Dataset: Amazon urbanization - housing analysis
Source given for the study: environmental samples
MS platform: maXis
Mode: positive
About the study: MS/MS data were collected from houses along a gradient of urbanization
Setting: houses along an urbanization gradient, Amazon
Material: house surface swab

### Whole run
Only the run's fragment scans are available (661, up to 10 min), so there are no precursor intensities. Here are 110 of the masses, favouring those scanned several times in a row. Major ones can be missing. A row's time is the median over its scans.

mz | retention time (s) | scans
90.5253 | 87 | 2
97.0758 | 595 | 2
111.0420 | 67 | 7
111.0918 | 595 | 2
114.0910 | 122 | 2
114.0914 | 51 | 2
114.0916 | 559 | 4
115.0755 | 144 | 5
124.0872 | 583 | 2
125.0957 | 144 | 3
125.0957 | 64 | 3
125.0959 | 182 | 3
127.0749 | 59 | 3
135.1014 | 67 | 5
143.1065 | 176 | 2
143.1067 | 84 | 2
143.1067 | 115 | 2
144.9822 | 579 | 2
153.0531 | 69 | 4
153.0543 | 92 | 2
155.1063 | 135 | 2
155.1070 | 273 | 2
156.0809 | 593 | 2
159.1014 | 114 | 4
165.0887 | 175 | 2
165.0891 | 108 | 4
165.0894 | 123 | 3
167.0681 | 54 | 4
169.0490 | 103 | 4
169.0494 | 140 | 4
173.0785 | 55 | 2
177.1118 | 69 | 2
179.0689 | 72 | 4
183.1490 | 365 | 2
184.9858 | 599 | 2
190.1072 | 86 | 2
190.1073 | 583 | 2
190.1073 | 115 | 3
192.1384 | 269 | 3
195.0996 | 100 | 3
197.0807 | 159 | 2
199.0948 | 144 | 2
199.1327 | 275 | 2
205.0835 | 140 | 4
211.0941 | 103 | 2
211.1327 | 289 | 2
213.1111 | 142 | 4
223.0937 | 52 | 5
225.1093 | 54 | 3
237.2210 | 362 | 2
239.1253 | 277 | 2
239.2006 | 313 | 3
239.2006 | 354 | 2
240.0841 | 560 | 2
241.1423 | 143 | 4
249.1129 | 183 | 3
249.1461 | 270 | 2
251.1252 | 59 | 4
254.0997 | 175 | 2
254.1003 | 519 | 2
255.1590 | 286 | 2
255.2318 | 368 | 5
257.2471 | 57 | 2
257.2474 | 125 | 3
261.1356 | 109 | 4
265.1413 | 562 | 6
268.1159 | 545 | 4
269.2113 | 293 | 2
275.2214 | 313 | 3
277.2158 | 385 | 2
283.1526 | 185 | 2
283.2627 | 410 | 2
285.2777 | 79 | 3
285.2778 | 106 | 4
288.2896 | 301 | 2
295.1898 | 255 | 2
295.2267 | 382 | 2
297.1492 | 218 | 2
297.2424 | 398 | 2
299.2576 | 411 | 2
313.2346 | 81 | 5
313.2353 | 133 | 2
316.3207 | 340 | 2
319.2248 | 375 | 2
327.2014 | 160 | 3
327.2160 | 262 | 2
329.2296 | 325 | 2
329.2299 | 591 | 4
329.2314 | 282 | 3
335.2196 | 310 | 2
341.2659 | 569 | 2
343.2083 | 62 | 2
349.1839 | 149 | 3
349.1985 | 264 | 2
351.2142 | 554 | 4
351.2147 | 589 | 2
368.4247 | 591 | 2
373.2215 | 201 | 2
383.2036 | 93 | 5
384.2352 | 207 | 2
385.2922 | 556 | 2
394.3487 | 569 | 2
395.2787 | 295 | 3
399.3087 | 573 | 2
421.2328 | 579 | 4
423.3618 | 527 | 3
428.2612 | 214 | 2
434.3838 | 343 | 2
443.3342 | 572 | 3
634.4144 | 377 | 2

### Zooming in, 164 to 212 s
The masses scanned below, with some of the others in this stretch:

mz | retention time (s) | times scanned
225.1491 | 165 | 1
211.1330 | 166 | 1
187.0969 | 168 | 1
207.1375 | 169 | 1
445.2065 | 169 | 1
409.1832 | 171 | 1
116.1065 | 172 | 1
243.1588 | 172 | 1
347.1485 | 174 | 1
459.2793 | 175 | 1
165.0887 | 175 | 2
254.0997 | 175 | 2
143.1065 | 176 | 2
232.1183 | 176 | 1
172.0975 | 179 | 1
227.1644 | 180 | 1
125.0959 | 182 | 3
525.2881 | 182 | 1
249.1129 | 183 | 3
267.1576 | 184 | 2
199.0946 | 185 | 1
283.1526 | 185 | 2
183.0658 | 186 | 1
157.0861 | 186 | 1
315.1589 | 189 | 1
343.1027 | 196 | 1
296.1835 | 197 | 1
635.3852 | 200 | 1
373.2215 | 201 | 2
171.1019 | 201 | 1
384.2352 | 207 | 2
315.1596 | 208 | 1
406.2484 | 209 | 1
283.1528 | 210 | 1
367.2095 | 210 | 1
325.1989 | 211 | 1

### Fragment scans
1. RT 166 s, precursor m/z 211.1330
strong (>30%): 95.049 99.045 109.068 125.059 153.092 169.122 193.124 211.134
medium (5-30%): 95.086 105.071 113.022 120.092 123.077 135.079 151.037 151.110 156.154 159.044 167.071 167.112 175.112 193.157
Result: Composition C12H19O3+; not identified further. (p = 1.00).
Peaks: 211.134 C12H19O3+ (precursor) | 193.124 C12H17O2+ (loss of H2O) | 175.112 C12H15O+ (loss of 2 H2O) | 169.122 C10H17O2+ (loss of C2H2O) | 167.071 C9H11O3+ (loss of C3H8) | 153.092 C9H13O2+ (loss of C3H6O) | 125.059 C7H9O2+ (loss of C5H10O) | 120.092 C9H12+• | 113.022 C5H5O3+ (loss of C7H14) | 105.071 C8H9+ | 99.045 C5H7O2+ | 95.086 C7H11+ | 95.049 C6H7O+

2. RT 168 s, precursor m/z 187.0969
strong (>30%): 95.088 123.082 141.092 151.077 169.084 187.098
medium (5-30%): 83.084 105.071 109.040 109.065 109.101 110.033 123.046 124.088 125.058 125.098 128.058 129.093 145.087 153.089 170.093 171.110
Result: Likely formula C9H14O4 ([M+H]+, ion C9H15O4+).

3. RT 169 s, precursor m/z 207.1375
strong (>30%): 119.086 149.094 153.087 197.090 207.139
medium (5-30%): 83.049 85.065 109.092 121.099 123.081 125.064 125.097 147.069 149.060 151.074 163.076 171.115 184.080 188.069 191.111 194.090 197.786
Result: Tentative composition C13H19O2+. Some main peaks are unassigned, so the spectrum may be mixed.

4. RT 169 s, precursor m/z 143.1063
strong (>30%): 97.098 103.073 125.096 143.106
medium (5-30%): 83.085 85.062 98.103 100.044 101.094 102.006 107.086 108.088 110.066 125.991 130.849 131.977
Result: Composition C8H15O2+; not identified further. A better scan would help confirm this.

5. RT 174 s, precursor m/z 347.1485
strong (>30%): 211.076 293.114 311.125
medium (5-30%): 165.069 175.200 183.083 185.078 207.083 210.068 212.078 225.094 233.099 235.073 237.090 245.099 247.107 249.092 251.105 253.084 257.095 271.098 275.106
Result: Tentative composition C19H23O6+.

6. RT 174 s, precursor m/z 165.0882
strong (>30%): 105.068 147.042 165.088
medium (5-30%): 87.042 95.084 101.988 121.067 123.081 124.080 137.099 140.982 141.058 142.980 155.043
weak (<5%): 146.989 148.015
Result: Tentative composition C8H14NaO2+. Another ion of the same compound would help confirm this.

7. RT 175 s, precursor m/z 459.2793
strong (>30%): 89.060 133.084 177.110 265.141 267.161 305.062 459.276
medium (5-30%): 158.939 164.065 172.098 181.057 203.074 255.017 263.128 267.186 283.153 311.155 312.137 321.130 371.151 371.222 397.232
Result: Tentative composition C20H43O11+. A better scan would help confirm this. Some main peaks are unassigned, so the spectrum may be mixed.

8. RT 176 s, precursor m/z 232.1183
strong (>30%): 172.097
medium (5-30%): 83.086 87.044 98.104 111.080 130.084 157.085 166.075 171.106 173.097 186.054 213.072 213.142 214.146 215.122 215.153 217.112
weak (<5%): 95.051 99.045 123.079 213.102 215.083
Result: Tentative composition C10H18NO5+. (p = 0.57).
Peaks: 172.097 C8H14NO3+ (loss of C2H4O2) | 157.085 C8H13O3+ (loss of C2H5NO2) | 123.079 C8H11O+ | 111.080 C7H11O+ | 99.045 C5H7O2+ | 87.044 C4H7O2+ | 83.086 C6H11+

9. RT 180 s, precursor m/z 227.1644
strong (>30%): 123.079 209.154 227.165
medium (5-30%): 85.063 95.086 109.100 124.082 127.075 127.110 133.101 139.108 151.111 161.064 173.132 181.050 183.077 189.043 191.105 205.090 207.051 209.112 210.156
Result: Tentative composition C13H23O3+.

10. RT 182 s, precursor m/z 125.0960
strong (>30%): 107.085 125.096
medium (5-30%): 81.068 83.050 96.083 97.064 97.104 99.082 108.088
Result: Likely formula C8H12O ([M+H]+, ion C8H13O+). (p = 0.79).
Peaks: 125.096 C8H13O+ (precursor) | 107.085 C8H11+ (loss of H2O) | 99.082 C6H11O+ (loss of C2H2) | 97.064 C6H9O+ (loss of C2H4) | 83.050 C5H7O+ (loss of C3H6)

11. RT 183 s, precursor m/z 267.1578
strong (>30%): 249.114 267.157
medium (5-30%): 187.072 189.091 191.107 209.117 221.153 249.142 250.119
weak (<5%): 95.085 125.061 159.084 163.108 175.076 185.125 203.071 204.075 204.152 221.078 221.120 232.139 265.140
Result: Tentative composition C15H23O4+. The call may need more than this one scan.

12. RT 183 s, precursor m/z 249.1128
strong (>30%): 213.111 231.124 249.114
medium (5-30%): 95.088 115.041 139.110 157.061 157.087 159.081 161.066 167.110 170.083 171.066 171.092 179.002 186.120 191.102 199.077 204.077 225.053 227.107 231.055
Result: Tentative composition C14H17O4+. A better scan would help confirm this.

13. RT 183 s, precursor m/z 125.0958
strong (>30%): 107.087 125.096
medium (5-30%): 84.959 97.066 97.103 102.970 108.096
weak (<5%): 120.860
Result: Likely formula C8H12O ([M+H]+, ion C8H13O+).

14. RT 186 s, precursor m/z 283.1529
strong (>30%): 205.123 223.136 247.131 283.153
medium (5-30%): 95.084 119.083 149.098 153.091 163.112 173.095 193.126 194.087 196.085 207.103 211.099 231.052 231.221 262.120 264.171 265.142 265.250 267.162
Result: Tentative composition C15H23O5+.

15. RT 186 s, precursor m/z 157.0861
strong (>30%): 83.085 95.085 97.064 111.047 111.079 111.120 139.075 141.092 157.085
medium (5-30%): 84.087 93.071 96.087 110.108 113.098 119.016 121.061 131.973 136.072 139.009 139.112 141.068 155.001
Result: Composition C8H13O3+; not identified further.

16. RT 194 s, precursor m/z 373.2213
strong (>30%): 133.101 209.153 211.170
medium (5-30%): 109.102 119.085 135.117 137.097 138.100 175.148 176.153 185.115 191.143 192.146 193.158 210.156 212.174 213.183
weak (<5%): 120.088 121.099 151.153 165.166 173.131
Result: Likely formula C19H32O7 ([M+H]+, ion C19H33O7+). (p = 0.97).
Peaks: 213.183 C13H25O2+ | 211.170 C13H23O2+ | 209.153 C13H21O2+ | 193.158 C13H21O+ | 191.143 C13H19O+ | 175.148 C13H19+ | 173.131 C13H17+ | 137.097 C9H13O+ | 135.117 C10H15+ | 133.101 C10H13+ | 119.085 C9H11+ | 109.102 C8H13+

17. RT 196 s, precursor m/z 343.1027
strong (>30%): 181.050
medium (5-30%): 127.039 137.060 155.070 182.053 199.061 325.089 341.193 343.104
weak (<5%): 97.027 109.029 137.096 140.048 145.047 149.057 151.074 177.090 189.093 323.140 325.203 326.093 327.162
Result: Composition C15H19O9+; not identified further. (p = 1.00).
Peaks: 343.104 C15H19O9+ (precursor) | 325.089 C15H17O8+ (loss of H2O) | 199.061 C9H11O5+ | 181.050 C9H9O4+ | 177.090 C11H13O2+ | 155.070 C8H11O3+ | 137.096 C9H13O+ | 137.060 C8H9O2+ | 127.039 C6H7O3+

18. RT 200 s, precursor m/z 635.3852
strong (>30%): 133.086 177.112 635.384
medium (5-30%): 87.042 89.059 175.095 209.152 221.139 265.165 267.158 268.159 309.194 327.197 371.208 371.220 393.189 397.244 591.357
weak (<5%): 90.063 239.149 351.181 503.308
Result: Tentatively HO-PEG14-OH, OCCOCCOCCOCCOCCOCCOCCOCCOCCOCCOCCOCCOCCOCCO (C28H58O15, [M+H]+). (p = 0.63). Class: Organooxygen compounds.
Possible structures for C28H58O15 [M+H]+ (probability): HO-PEG14-OH, OCCOCCOCCOCCOCCOCCOCCOCCOCCOCCOCCOCCOCCOCCO, p=0.63 | other, p=0.37
Peaks: 635.384 C28H59O15+ (precursor) | 591.357 C26H55O14+ (loss of C2H4O) | 503.308 C22H47O12+ | 397.244 C18H37O9+ | 327.197 C21H27O3+ | 267.158 C15H23O4+ | 265.165 C12H25O6+ | 239.149 C10H23O6+ | 221.139 C10H21O5+ | 209.152 C13H21O2+ | 177.112 C8H17O4+ | 175.095 C8H15O4+ | 133.086 C6H13O3+ | 89.059 C4H9O2+

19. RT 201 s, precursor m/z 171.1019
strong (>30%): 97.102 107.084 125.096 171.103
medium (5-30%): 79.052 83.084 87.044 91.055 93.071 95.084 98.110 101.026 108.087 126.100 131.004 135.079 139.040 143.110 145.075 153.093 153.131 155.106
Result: Composition C9H15O3+; not identified further. (p = 1.00).
Peaks: 171.103 C9H15O3+ (precursor) | 135.079 C9H11O+ (loss of 2 H2O) | 125.096 C8H13O+ (loss of CH2O2) | 97.102 C7H13+ (loss of C2H2O3) | 91.055 C7H7+ | 87.044 C4H7O2+ (loss of C5H8O) | 83.084 C6H11+ (loss of C3H4O3)

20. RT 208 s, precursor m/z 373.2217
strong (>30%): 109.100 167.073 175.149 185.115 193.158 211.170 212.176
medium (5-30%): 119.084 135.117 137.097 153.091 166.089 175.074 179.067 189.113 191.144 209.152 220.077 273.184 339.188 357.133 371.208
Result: Likely formula C19H32O7 ([M+H]+, ion C19H33O7+). (p = 0.75).
Peaks: 273.184 C18H25O2+ | 211.170 C13H23O2+ | 193.158 C13H21O+ | 191.144 C13H19O+ | 189.113 C9H17O4+ | 175.149 C13H19+ | 153.091 C9H13O2+ | 137.097 C9H13O+ | 135.117 C10H15+ | 109.100 C8H13+

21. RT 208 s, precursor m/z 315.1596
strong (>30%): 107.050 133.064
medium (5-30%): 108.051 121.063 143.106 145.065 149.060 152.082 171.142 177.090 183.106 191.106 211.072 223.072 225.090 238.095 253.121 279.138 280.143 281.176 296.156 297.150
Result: Likely formula C19H22O4 ([M+H]+, ion C19H23O4+). (p = 0.75).
Peaks: 297.150 C19H21O3+ (loss of H2O) | 279.138 C19H19O2+ (loss of 2 H2O) | 253.121 C17H17O2+ (loss of C2H6O2) | 225.090 C15H13O2+ (loss of C4H10O2) | 191.106 C12H15O2+ | 177.090 C11H13O2+ | 149.060 C9H9O2+ | 145.065 C10H9O+ | 143.106 C8H15O2+ | 133.064 C9H9O+ | 107.050 C7H7O+

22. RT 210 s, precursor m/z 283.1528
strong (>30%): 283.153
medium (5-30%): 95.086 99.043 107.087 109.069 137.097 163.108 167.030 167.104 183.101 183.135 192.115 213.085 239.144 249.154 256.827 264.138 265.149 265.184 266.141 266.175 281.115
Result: Tentative composition C15H23O5+. Some main peaks are unassigned, so the spectrum may be mixed.

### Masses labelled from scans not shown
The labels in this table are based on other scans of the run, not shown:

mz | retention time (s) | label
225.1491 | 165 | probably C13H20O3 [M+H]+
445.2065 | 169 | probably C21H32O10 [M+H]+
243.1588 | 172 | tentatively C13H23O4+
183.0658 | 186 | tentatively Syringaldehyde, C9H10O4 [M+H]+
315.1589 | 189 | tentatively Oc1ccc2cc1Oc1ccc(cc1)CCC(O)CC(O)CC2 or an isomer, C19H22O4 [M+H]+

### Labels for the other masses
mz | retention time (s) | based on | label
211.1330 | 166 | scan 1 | C12H19O3+
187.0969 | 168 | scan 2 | probably C9H14O4 [M+H]+
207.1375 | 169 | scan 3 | tentatively C13H19O2+ (the spectrum may be mixed)
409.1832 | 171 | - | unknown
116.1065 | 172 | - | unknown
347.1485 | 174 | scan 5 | tentatively C19H23O6+
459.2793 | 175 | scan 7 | tentatively C20H43O11+ (the spectrum may be mixed)
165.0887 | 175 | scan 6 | tentatively C8H14NaO2+
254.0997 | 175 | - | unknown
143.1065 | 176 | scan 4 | probably C8H15O2+
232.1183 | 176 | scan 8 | tentatively C10H18NO5+
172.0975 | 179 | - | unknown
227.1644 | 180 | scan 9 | tentatively C13H23O3+
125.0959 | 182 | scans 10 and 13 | probably C8H12O [M+H]+
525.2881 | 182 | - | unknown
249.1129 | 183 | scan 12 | tentatively C14H17O4+
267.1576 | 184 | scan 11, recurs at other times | tentatively C15H23O4+ (perhaps background, or a peak's tail)
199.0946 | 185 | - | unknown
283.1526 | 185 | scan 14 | tentatively C15H23O5+
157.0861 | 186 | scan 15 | probably C8H13O3+
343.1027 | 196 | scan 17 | C15H19O9+
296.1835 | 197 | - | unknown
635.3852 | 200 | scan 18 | tentatively HO-PEG14-OH, C28H58O15 [M+H]+, usually a lab contaminant
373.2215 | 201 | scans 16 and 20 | probably C19H32O7 [M+H]+
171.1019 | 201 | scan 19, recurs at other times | C9H15O3+ (perhaps background, or a peak's tail)
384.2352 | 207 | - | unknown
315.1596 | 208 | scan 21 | probably C19H22O4 [M+H]+
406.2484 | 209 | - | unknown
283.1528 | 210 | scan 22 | tentatively C15H23O5+ (the spectrum may be mixed)
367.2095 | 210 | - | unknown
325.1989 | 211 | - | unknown